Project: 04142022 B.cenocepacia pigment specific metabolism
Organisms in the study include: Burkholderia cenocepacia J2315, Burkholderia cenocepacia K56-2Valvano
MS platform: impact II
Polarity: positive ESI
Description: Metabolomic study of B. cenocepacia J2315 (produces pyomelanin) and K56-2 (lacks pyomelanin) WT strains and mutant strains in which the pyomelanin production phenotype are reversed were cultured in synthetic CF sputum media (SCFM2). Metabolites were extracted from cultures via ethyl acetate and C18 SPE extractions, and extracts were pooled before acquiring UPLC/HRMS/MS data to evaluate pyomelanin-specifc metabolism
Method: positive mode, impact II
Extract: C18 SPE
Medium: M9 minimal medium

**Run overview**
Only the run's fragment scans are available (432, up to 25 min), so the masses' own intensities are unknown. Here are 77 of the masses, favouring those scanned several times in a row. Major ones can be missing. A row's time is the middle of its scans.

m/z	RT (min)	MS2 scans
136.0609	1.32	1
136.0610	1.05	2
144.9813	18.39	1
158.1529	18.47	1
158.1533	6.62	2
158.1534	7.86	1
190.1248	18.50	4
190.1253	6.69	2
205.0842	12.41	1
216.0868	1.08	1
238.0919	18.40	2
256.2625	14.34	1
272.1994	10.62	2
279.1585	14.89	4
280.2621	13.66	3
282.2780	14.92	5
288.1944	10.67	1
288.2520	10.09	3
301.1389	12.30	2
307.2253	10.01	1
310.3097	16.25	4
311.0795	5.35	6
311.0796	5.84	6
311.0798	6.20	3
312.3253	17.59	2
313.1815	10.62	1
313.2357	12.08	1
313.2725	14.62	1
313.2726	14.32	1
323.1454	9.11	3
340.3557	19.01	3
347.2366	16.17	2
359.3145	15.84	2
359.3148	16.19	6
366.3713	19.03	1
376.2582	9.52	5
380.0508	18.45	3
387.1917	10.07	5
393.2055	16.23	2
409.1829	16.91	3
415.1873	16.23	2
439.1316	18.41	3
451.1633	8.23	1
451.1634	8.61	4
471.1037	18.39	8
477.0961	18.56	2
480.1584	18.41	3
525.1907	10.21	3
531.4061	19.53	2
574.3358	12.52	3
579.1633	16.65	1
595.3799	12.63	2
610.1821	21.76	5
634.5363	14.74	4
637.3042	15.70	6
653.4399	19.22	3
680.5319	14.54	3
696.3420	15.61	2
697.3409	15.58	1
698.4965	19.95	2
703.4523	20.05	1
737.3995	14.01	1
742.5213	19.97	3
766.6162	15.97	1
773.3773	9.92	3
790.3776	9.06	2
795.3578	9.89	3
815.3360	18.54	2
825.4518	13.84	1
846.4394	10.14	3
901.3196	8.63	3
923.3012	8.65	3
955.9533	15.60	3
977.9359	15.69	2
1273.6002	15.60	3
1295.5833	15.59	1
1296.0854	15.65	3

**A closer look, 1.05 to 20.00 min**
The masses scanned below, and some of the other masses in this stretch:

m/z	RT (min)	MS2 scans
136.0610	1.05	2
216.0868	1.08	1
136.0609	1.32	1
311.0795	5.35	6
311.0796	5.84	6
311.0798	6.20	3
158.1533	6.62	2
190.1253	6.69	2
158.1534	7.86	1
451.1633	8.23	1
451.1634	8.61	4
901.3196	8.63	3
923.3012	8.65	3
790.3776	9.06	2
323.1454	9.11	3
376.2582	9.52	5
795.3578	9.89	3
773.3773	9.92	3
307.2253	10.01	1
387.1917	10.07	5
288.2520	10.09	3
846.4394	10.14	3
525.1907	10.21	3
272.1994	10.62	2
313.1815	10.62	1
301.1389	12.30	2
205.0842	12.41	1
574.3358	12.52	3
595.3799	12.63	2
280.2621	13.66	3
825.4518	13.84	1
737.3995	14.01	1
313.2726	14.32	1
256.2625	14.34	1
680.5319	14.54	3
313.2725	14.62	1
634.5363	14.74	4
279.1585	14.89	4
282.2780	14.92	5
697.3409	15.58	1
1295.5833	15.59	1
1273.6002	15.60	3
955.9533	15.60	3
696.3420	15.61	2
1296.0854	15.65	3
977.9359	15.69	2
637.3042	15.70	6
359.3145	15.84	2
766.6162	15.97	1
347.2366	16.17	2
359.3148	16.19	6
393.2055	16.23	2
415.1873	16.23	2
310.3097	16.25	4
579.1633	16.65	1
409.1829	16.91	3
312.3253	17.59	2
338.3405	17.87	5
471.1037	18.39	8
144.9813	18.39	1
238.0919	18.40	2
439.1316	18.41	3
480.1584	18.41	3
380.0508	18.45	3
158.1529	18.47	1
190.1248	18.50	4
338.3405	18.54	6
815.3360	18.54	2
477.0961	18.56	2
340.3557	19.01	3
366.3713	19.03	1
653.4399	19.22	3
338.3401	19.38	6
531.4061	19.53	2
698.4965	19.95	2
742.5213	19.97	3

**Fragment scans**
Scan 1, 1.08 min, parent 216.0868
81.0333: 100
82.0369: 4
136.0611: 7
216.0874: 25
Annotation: Likely kinetin, c1coc(CNc2[nH]cnc3ncnc2-3)c1 or a close isomer (C10H9N5O, [M+H]+). Confidence 0.81.
Peak assignments:
- 216.0874 = C10H10N5O+ precursor
- 136.0611 = C5H6N5+ loss of C5H4O
- 81.0333 = C5H5O+
Candidates for C10H9N5O [M+H]+, with the chance of each:
- kinetin, c1coc(CNc2[nH]cnc3ncnc2-3)c1: 0.44
- N-(furan-2-ylmethyl)-1H-pyrazolo[5,4-d]pyrimidin-4-amine, c1coc(CN=c2ncnc3[nH][nH]cc2-3)c1: 0.04
- not listed: 0.52

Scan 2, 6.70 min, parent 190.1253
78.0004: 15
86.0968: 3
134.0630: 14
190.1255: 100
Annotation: Ion C9H20NOS+, likely [M+H]+ of C9H19NOS; structure open. Confidence 0.87.
Peak assignments:
- 190.1255 = C9H20NOS+ precursor
- 134.0630 = C5H12NOS+ loss of C4H8
- 86.0968 = C5H12N+
- 78.0004 = CH4NOS+

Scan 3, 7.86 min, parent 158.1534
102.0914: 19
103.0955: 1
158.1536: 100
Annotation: Best ion formula, uncertain: C9H20NO+. Confidence 0.59.
Peak assignments:
- 158.1536 = C9H20NO+ precursor
- 102.0914 = C5H12NO+ loss of C4H8

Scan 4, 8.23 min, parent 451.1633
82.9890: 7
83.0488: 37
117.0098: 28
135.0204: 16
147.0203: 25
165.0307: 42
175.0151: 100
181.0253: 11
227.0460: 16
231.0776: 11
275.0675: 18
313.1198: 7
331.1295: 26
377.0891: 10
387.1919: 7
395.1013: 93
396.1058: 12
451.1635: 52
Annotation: Best ion formula, uncertain: C19H33O8P2+. Confidence 0.61.
Peak assignments:
- 451.1635 = C19H33O8P2+ precursor
- 395.1013 = C15H25O8P2+ loss of C4H8
- 377.0891 = C15H23O7P2+ loss of C4H10O
- 313.1198 = C15H22O5P+
- 231.0776 = C10H16O4P+
- 227.0460 = C10H12O4P+
- 181.0253 = C5H10O5P+
- 175.0151 = C6H8O4P+
- 165.0307 = C5H10O4P+
- 147.0203 = C5H8O3P+
- 135.0204 = C4H8O3P+
- 83.0488 = C5H7O+
- 82.9890 = H4O3P+

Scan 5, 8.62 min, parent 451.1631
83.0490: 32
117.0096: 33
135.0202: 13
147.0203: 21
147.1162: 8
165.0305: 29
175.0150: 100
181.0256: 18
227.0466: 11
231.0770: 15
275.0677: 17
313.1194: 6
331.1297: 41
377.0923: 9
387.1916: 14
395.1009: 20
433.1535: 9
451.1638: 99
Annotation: Best ion formula, uncertain: C19H33O8P2+. Confidence 0.61.
Peak assignments:
- 451.1638 = C19H33O8P2+ precursor
- 433.1535 = C19H31O7P2+ loss of H2O
- 395.1009 = C15H25O8P2+ loss of C4H8
- 377.0923 = C15H23O7P2+ loss of C4H10O
- 313.1194 = C15H22O5P+
- 231.0770 = C10H16O4P+
- 227.0466 = C10H12O4P+
- 181.0256 = C5H10O5P+
- 175.0150 = C6H8O4P+
- 165.0305 = C5H10O4P+
- 147.1162 = C11H15+
- 147.0203 = C5H8O3P+
- 135.0202 = C4H8O3P+
- 83.0490 = C5H7O+

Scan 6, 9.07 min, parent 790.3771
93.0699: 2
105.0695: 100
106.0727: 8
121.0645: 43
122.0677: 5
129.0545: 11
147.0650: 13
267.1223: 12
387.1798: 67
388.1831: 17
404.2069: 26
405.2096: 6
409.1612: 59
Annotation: Best ion formula, uncertain: C44H56NO12+. Another ion of the same compound would help confirm this. Confidence 0.71.
Peak assignments:
- 404.2069 = C22H30NO6+
- 387.1798 = C22H27O6+
- 267.1223 = C14H19O5+
- 147.0650 = C6H11O4+
- 129.0545 = C6H9O3+
- 121.0645 = C8H9O+
- 105.0695 = C8H9+

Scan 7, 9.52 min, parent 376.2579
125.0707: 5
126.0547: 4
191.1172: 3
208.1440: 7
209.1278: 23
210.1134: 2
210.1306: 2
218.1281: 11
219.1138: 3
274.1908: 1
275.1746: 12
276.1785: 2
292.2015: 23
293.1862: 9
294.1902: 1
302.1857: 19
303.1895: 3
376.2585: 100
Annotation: Likely CC(C)(C)C(=O)Nc1cc(NC(=O)C(C)(C)C)cc(NC(=O)C(C)(C)C)c1 (C21H33N3O3, [M+H]+). Confidence 0.71.
Peak assignments:
- 376.2585 = C21H34N3O3+ precursor
- 302.1857 = C17H24N3O2+ loss of C4H10O
- 293.1862 = C16H25N2O3+ loss of C5H9N
- 292.2015 = C16H26N3O2+ loss of C5H8O
- 275.1746 = C16H23N2O2+
- 274.1908 = C16H24N3O+
- 219.1138 = C12H15N2O2+
- 218.1281 = C12H16N3O+
- 210.1134 = C11H16NO3+
- 209.1278 = C11H17N2O2+
- 208.1440 = C11H18N3O+
- 191.1172 = C11H15N2O+
- 126.0547 = C6H8NO2+
- 125.0707 = C6H9N2O+
Candidates for C21H33N3O3 [M+H]+, with the chance of each:
- CC(C)(C)C(=O)Nc1cc(NC(=O)C(C)(C)C)cc(NC(=O)C(C)(C)C)c1: 0.71
- not listed: 0.29

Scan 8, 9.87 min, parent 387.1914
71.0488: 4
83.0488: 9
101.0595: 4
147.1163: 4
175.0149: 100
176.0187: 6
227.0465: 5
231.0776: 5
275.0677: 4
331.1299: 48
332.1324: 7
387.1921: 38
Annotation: Best ion formula, uncertain: C21H27N2O5+. Confidence 0.75.
Peak assignments:
- 387.1921 = C21H27N2O5+ precursor
- 331.1299 = C17H19N2O5+ loss of C4H8
- 275.0677 = C13H11N2O5+
- 231.0776 = C12H11N2O3+
- 227.0465 = C12H7N2O3+
- 147.1163 = C11H15+
- 83.0488 = C5H7O+

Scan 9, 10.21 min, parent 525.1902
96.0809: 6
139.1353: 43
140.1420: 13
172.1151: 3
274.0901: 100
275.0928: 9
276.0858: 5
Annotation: By mass alone: 140.1420 C9H18N+, 96.0809 C6H10N+. No confident formula. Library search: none.

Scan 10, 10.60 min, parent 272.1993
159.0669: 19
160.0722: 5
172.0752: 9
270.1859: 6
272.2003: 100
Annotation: Tentatively 2-Nonylquinolin-4(1h)-One, CCCCCCCCCc1cc(=O)c2ccccc2[nH]1 (C18H25NO, [M+H]+). Confidence 0.63.
Peak assignments:
- 272.2003 = C18H26NO+ precursor
- 172.0752 = C11H10NO+
Candidates for C18H25NO [M+H]+, with the chance of each:
- 2-Nonylquinolin-4(1h)-One, CCCCCCCCCc1cc(=O)c2ccccc2[nH]1: 0.63
- 3-methyl-2-octyl-1H-quinolin-4-one, CCCCCCCCc1[nH]c2ccccc2c(=O)c1C: 0.04
- not listed: 0.33

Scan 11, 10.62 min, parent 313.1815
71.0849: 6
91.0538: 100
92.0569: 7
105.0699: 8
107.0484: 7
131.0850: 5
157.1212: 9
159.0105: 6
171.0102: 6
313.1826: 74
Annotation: Likely 4-undecylbenzenesulfonic acid, CCCCCCCCCCCc1ccc(S(=O)(=O)O)cc1 or a close isomer (C17H28O3S, [M+H]+). Confidence 0.73.
Peak assignments:
- 313.1826 = C17H29O3S+ precursor
- 171.0102 = C7H7O3S+
- 159.0105 = C6H7O3S+
- 157.1212 = C9H17O2+
- 131.0850 = C10H11+
- 107.0484 = C7H7O+
- 105.0699 = C8H9+
- 91.0538 = C7H7+
- 71.0849 = C5H11+

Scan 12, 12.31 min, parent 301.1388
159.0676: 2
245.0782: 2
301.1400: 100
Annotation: Best ion formula, uncertain: C16H22NaO4+. Another ion of the same compound would help confirm this. Confidence 0.58.
Peak assignments:
- 301.1400 = C16H22NaO4+ precursor
- 245.0782 = C12H14NaO4+ loss of C4H8

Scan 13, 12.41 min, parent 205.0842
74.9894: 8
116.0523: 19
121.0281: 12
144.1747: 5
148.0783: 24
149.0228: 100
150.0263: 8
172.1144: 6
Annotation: Best ion formula, uncertain: C12H13O3+. Confidence 0.62.
Peak assignments:
- 149.0228 = C8H5O3+ loss of C4H8
- 121.0281 = C7H5O2+ loss of C5H8O

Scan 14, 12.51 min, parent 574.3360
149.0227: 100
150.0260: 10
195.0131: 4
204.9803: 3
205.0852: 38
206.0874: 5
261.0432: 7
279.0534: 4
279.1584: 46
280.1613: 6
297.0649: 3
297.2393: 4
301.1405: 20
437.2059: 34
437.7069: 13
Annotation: Ion C32H48NO8+, likely [2M+NH4]+ of C16H22O4; structure open. Another ion of the same compound would help confirm this. Confidence 0.81.
Peak assignments:
- 301.1405 = C18H21O4+
- 279.1584 = C16H23O4+
- 205.0852 = C12H13O3+
- 149.0227 = C8H5O3+

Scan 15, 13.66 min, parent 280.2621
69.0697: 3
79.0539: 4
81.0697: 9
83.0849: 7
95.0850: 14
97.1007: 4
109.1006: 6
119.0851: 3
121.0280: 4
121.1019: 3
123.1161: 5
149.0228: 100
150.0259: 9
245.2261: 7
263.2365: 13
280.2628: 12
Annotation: Best ion formula, uncertain: C18H34NO+. Much of the strong signal is not assigned to this ion.

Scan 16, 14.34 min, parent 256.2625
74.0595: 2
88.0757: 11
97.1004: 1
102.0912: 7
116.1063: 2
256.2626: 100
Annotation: Tentatively Palmitamide, CCCCCCCCCCCCCCCC(N)=O or a related isomer (C16H33NO, [M+H]+). Confidence 0.62.
Peak assignments:
- 256.2626 = C16H34NO+ precursor
- 116.1063 = C6H14NO+
- 102.0912 = C5H12NO+
- 97.1004 = C7H13+
- 88.0757 = C4H10NO+
- 74.0595 = C3H8NO+
Candidates for C16H33NO [M+H]+, with the chance of each:
- Palmitamide, CCCCCCCCCCCCCCCC(N)=O: 0.44
- not listed: 0.56

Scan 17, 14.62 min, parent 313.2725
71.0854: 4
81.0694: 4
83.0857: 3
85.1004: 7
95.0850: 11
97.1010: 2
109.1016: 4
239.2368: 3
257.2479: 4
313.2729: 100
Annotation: Likely the lipid MG 16:0 (C19H38O4, [M+H-H2O]+). Confidence 0.79.
Peak assignments:
- 313.2729 = C19H37O3+ precursor
- 257.2479 = C16H33O2+ loss of C3H4O
- 239.2368 = C16H31O+ loss of C3H6O2
- 109.1016 = C8H13+
- 97.1010 = C7H13+
- 95.0850 = C7H11+
- 85.1004 = C6H13+
- 83.0857 = C6H11+
- 81.0694 = C6H9+
- 71.0854 = C5H11+

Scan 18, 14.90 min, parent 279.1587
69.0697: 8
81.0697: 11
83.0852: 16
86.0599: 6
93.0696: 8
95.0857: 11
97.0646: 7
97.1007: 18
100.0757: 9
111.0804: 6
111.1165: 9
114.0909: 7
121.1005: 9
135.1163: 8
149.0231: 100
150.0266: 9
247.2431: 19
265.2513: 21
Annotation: Ion C16H23O4+, likely [M+H]+ of C16H22O4; structure open. Confidence 1.00.
Peak assignments:
- 149.0231 = C8H5O3+
- 135.1163 = C10H15+
- 121.1005 = C9H13+
- 111.1165 = C8H15+
- 111.0804 = C7H11O+
- 97.1007 = C7H13+
- 97.0646 = C6H9O+
- 95.0857 = C7H11+
- 93.0696 = C7H9+
- 83.0852 = C6H11+
- 81.0697 = C6H9+
- 69.0697 = C5H9+

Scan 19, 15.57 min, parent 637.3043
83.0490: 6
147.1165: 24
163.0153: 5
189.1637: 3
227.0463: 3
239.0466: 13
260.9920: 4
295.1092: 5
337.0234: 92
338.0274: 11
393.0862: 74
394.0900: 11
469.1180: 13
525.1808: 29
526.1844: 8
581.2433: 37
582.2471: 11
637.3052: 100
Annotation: Best ion formula, uncertain: C33H51O8P2+. Confidence 0.58.
Peak assignments:
- 637.3052 = C33H51O8P2+ precursor
- 581.2433 = C29H43O8P2+ loss of C4H8
- 525.1808 = C25H35O8P2+
- 469.1180 = C21H27O8P2+
- 393.0862 = C15H23O8P2+
- 260.9920 = C5H11O8P2+
- 239.0466 = C11H12O4P+
- 163.0153 = C5H8O4P+
- 147.1165 = C11H15+
- 83.0490 = C5H7O+
Candidates for C33H50O8P2 [M+H]+, with the chance of each:
- CC(C)(C)c1ccc(OP2(=O)OCC3(CO2)COP(=O)(Oc2ccc(C(C)(C)C)cc2C(C)(C)C)OC3)c(C(C)(C)C)c1: 0.47
- not listed: 0.53

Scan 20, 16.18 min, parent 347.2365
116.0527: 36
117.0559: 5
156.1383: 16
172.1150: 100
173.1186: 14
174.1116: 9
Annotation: Tentative formulas, best first: C17H35N2O3S+ 0.17. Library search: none.

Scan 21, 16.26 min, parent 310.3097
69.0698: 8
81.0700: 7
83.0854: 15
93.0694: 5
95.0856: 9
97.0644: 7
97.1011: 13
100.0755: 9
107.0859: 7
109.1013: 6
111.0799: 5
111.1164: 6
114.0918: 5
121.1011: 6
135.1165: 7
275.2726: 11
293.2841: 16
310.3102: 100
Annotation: Likely the lipid FA 20:1 amide (C20H39NO, [M+H]+). Confidence 0.88.
Peak assignments:
- 310.3102 = C20H40NO+ precursor
- 293.2841 = C20H37O+ loss of NH3
- 275.2726 = C20H35+ loss of H2O + NH3
- 135.1165 = C10H15+
- 121.1011 = C9H13+
- 114.0918 = C6H12NO+
- 111.1164 = C8H15+
- 111.0799 = C7H11O+
- 109.1013 = C8H13+
- 107.0859 = C8H11+
- 100.0755 = C5H10NO+
- 97.1011 = C7H13+
- 97.0644 = C6H9O+
- 95.0856 = C7H11+
- 93.0694 = C7H9+
- 83.0854 = C6H11+
- 81.0700 = C6H9+
- 69.0698 = C5H9+

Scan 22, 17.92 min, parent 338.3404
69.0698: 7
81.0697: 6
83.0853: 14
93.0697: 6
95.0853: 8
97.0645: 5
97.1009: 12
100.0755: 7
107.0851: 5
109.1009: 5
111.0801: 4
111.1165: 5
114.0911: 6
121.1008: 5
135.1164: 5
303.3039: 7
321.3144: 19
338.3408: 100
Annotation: Ion C22H44NO+, likely [M+H]+ of C22H43NO; structure open. Confidence 0.96. Likely class: Fatty Acyls.
Peak assignments:
- 338.3408 = C22H44NO+ precursor
- 321.3144 = C22H41O+ loss of NH3
- 303.3039 = C22H39+ loss of H2O + NH3
- 135.1164 = C10H15+
- 121.1008 = C9H13+
- 114.0911 = C6H12NO+
- 111.1165 = C8H15+
- 111.0801 = C7H11O+
- 109.1009 = C8H13+
- 107.0851 = C8H11+
- 100.0755 = C5H10NO+
- 97.1009 = C7H13+
- 97.0645 = C6H9O+
- 95.0853 = C7H11+
- 93.0697 = C7H9+
- 83.0853 = C6H11+
- 81.0697 = C6H9+
- 69.0698 = C5H9+

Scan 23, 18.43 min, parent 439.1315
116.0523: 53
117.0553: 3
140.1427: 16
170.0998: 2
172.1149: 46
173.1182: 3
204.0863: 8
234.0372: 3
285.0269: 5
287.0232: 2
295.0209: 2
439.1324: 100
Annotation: By mass alone: 140.1427 C9H18N+. Tentative formulas, best first: C23H23N2O5S+ 0.20. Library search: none.

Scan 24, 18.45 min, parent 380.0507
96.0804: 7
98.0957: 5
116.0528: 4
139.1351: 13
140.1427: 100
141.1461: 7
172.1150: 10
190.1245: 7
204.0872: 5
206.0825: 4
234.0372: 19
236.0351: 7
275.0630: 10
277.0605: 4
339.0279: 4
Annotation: By mass alone: 140.1427 C9H18N+, 98.0957 C6H12N+, 96.0804 C6H10N+. No confident formula. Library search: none.

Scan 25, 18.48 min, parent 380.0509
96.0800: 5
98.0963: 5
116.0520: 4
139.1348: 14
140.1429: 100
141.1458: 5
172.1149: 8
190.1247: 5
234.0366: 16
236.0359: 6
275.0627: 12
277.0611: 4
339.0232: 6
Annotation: By mass alone: 140.1429 C9H18N+, 98.0963 C6H12N+. No confident formula. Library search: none.

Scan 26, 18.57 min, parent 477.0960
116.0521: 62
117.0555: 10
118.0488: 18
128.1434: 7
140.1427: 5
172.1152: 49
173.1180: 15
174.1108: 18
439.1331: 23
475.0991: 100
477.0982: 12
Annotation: By mass alone: 140.1427 C9H18N+, 128.1434 C8H18N+, 118.0488 C4H8NO3+. No confident formula. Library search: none.

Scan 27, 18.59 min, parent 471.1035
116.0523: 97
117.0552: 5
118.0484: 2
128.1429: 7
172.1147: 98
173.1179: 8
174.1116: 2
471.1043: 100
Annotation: Reads as aluminium adduct ion (AlC17H25O12Na+). Confidence 0.61.

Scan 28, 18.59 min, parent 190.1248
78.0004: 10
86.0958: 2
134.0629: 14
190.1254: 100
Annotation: Ion C9H20NOS+, likely [M+H]+ of C9H19NOS; structure open. Confidence 0.87.
Peak assignments:
- 190.1254 = C9H20NOS+ precursor
- 134.0629 = C5H12NOS+ loss of C4H8
- 86.0958 = C5H12N+
- 78.0004 = CH4NOS+

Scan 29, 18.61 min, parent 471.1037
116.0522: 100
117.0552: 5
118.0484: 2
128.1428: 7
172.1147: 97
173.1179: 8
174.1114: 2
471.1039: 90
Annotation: By mass alone: 128.1428 C8H18N+. Tentative formulas, best first: C19H23N2O10S+ 0.13. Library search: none.

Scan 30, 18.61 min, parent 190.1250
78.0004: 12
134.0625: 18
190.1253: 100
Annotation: Ion C9H20NOS+, likely [M+H]+ of C9H19NOS; structure open. Confidence 0.94.
Peak assignments:
- 190.1253 = C9H20NOS+ precursor
- 134.0625 = C5H12NOS+ loss of C4H8
- 78.0004 = CH4NOS+

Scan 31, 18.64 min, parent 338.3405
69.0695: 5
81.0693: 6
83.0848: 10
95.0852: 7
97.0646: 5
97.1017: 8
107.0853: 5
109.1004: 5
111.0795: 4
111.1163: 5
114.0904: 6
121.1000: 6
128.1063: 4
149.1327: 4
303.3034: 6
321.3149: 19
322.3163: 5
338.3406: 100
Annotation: Ion C22H44NO+, likely [M+H]+ of C22H43NO; structure open. Confidence 0.93. Likely class: Fatty Acyls.
Peak assignments:
- 338.3406 = C22H44NO+ precursor
- 321.3149 = C22H41O+ loss of NH3
- 303.3034 = C22H39+ loss of H2O + NH3
- 149.1327 = C11H17+
- 128.1063 = C7H14NO+
- 121.1000 = C9H13+
- 114.0904 = C6H12NO+
- 111.1163 = C8H15+
- 111.0795 = C7H11O+
- 109.1004 = C8H13+
- 107.0853 = C8H11+
- 97.1017 = C7H13+
- 97.0646 = C6H9O+
- 95.0852 = C7H11+
- 83.0848 = C6H11+
- 81.0693 = C6H9+
- 69.0695 = C5H9+

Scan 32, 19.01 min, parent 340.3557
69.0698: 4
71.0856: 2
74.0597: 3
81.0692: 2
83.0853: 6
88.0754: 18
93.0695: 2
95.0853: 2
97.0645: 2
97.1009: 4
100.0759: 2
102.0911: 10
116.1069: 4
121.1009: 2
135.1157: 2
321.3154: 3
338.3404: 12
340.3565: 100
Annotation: Likely Docosanamide, CCCCCCCCCCCCCCCCCCCCCC(N)=O or a close isomer (C22H45NO, [M+H]+). Confidence 0.70. Likely class: Fatty Acyls.
Peak assignments:
- 340.3565 = C22H46NO+ precursor
- 135.1157 = C10H15+
- 121.1009 = C9H13+
- 116.1069 = C6H14NO+
- 102.0911 = C5H12NO+
- 100.0759 = C5H10NO+
- 97.1009 = C7H13+
- 97.0645 = C6H9O+
- 95.0853 = C7H11+
- 93.0695 = C7H9+
- 88.0754 = C4H10NO+
- 83.0853 = C6H11+
- 81.0692 = C6H9+
- 74.0597 = C3H8NO+
- 71.0856 = C5H11+
- 69.0698 = C5H9+

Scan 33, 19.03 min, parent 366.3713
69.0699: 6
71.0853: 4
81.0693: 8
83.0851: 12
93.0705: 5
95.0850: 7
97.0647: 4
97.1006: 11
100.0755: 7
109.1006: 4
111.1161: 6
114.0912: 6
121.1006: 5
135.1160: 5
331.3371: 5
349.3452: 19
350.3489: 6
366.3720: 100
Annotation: Ion C24H48NO+, likely [M+H]+ of C24H47NO; structure open. Confidence 0.92.
Peak assignments:
- 366.3720 = C24H48NO+ precursor
- 349.3452 = C24H45O+ loss of NH3
- 331.3371 = C24H43+ loss of H2O + NH3
- 135.1160 = C10H15+
- 121.1006 = C9H13+
- 114.0912 = C6H12NO+
- 111.1161 = C8H15+
- 109.1006 = C8H13+
- 100.0755 = C5H10NO+
- 97.1006 = C7H13+
- 97.0647 = C6H9O+
- 95.0850 = C7H11+
- 93.0705 = C7H9+
- 83.0851 = C6H11+
- 81.0693 = C6H9+
- 71.0853 = C5H11+
- 69.0699 = C5H9+

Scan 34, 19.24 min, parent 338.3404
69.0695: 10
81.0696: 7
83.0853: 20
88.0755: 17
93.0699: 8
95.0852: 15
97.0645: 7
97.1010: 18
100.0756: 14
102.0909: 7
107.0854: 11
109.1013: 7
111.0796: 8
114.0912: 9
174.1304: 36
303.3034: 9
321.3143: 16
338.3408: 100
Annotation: The ion is C22H44NO+. Confidence 1.00.
Peak assignments:
- 338.3408 = C22H44NO+ precursor
- 321.3143 = C22H41O+ loss of NH3
- 303.3034 = C22H39+ loss of H2O + NH3
- 114.0912 = C6H12NO+
- 111.0796 = C7H11O+
- 109.1013 = C8H13+
- 107.0854 = C8H11+
- 102.0909 = C5H12NO+
- 100.0756 = C5H10NO+
- 97.1010 = C7H13+
- 97.0645 = C6H9O+
- 95.0852 = C7H11+
- 93.0699 = C7H9+
- 88.0755 = C4H10NO+
- 83.0853 = C6H11+
- 81.0696 = C6H9+
- 69.0695 = C5H9+

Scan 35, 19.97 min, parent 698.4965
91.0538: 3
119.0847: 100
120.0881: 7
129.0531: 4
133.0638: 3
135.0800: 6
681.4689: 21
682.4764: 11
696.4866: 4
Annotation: Ion C42H68NO7+, likely [M+NH4]+ of C42H64O7; structure open. Confidence 0.72.
Peak assignments:
- 681.4689 = C42H65O7+ loss of NH3
- 135.0800 = C9H11O+
- 119.0847 = C9H11+
Candidates for C42H64O7 [M+NH4]+, with the chance of each:
- CCCCCCCCCCCCCCCCCC(=O)OCC(O)C1OC(c2ccc(C)c(C)c2)OC2COC(c3ccc(C)c(C)c3)OC21: 0.33
- not listed: 0.67

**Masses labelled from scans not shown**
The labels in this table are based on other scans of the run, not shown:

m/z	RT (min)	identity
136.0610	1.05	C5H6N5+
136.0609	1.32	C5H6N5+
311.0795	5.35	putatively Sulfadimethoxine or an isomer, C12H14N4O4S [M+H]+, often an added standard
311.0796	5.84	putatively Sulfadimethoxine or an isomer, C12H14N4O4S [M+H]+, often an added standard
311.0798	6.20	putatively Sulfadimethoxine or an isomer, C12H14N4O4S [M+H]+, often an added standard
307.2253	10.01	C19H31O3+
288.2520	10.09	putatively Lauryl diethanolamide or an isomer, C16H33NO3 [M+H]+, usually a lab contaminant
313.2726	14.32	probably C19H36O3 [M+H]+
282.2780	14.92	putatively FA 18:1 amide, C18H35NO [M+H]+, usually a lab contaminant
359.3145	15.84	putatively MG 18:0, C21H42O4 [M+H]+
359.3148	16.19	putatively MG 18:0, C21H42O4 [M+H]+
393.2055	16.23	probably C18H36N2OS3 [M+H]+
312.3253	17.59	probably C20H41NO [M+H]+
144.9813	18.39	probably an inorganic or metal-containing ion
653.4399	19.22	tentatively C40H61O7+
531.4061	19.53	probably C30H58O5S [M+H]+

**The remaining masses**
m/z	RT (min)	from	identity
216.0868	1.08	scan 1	likely kinetin or an isomer, C10H9N5O [M+H]+
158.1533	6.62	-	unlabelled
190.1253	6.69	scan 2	probably C9H19NOS [M+H]+
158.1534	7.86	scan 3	tentatively C9H20NO+
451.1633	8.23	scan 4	tentatively C19H33O8P2+
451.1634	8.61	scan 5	tentatively C19H33O8P2+
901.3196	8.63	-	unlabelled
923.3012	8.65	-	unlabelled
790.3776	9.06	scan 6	tentatively C44H56NO12+
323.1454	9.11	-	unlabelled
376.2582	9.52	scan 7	likely CC(C)(C)C(=O)Nc1cc(NC(=O)C(C)(C)C)cc(NC(=O)C(C)(C)C)c1, C21H33N3O3 [M+H]+, usually a lab contaminant
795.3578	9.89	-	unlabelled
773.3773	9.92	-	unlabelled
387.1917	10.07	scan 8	tentatively C21H27N2O5+
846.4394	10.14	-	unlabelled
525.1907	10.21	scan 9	unlabelled
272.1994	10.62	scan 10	tentatively 2-Nonylquinolin-4(1h)-One, C18H25NO [M+H]+
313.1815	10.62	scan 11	likely 4-undecylbenzenesulfonic acid or an isomer, C17H28O3S [M+H]+, usually a lab contaminant
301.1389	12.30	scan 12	tentatively C16H22NaO4+
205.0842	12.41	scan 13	tentatively C12H13O3+
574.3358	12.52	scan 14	probably C16H22O4 [2M+NH4]+
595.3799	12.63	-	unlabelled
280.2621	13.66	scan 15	tentatively C18H34NO+ (the spectrum may be mixed)
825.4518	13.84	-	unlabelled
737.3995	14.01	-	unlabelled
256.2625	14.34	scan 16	tentatively Palmitamide or an isomer, C16H33NO [M+H]+, usually a lab contaminant
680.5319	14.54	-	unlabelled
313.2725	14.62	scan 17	likely MG 16:0, C19H38O4 [M+H-H2O]+
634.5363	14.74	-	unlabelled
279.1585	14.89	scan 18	probably C16H22O4 [M+H]+
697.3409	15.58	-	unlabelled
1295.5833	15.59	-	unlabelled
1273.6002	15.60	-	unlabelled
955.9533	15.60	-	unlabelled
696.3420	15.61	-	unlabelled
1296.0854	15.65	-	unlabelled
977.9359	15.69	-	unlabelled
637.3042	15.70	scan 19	tentatively C33H51O8P2+
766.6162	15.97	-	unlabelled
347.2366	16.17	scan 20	unlabelled
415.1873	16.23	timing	probably [M+Na]+ of the molecule that gives 393.2055 (C18H36N2OS3)
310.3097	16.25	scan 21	likely FA 20:1 amide, C20H39NO [M+H]+, usually a lab contaminant
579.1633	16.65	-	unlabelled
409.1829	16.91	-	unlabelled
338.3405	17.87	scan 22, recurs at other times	probably C22H43NO [M+H]+ (perhaps background, or a peak's tail)
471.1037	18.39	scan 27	probably an aluminium adduct ion
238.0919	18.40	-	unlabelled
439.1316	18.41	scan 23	unlabelled
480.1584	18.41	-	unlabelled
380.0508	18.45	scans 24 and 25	unlabelled
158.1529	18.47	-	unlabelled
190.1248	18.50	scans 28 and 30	probably C9H19NOS [M+H]+
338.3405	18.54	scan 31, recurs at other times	probably C22H43NO [M+H]+ (perhaps background, or a peak's tail)
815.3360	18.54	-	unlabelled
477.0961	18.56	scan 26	unlabelled
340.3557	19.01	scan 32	likely Docosanamide or an isomer, C22H45NO [M+H]+, usually a lab contaminant
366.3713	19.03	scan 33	probably C24H47NO [M+H]+
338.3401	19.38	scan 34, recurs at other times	C22H44NO+ (perhaps background, or a peak's tail)
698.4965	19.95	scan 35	probably C42H64O7 [M+NH4]+
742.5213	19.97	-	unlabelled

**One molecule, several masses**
- At 16.23 min, 2 masses probably come from one molecule, C18H36N2OS3: 393.2055 [M+H]+ and 415.1873 [M+Na]+.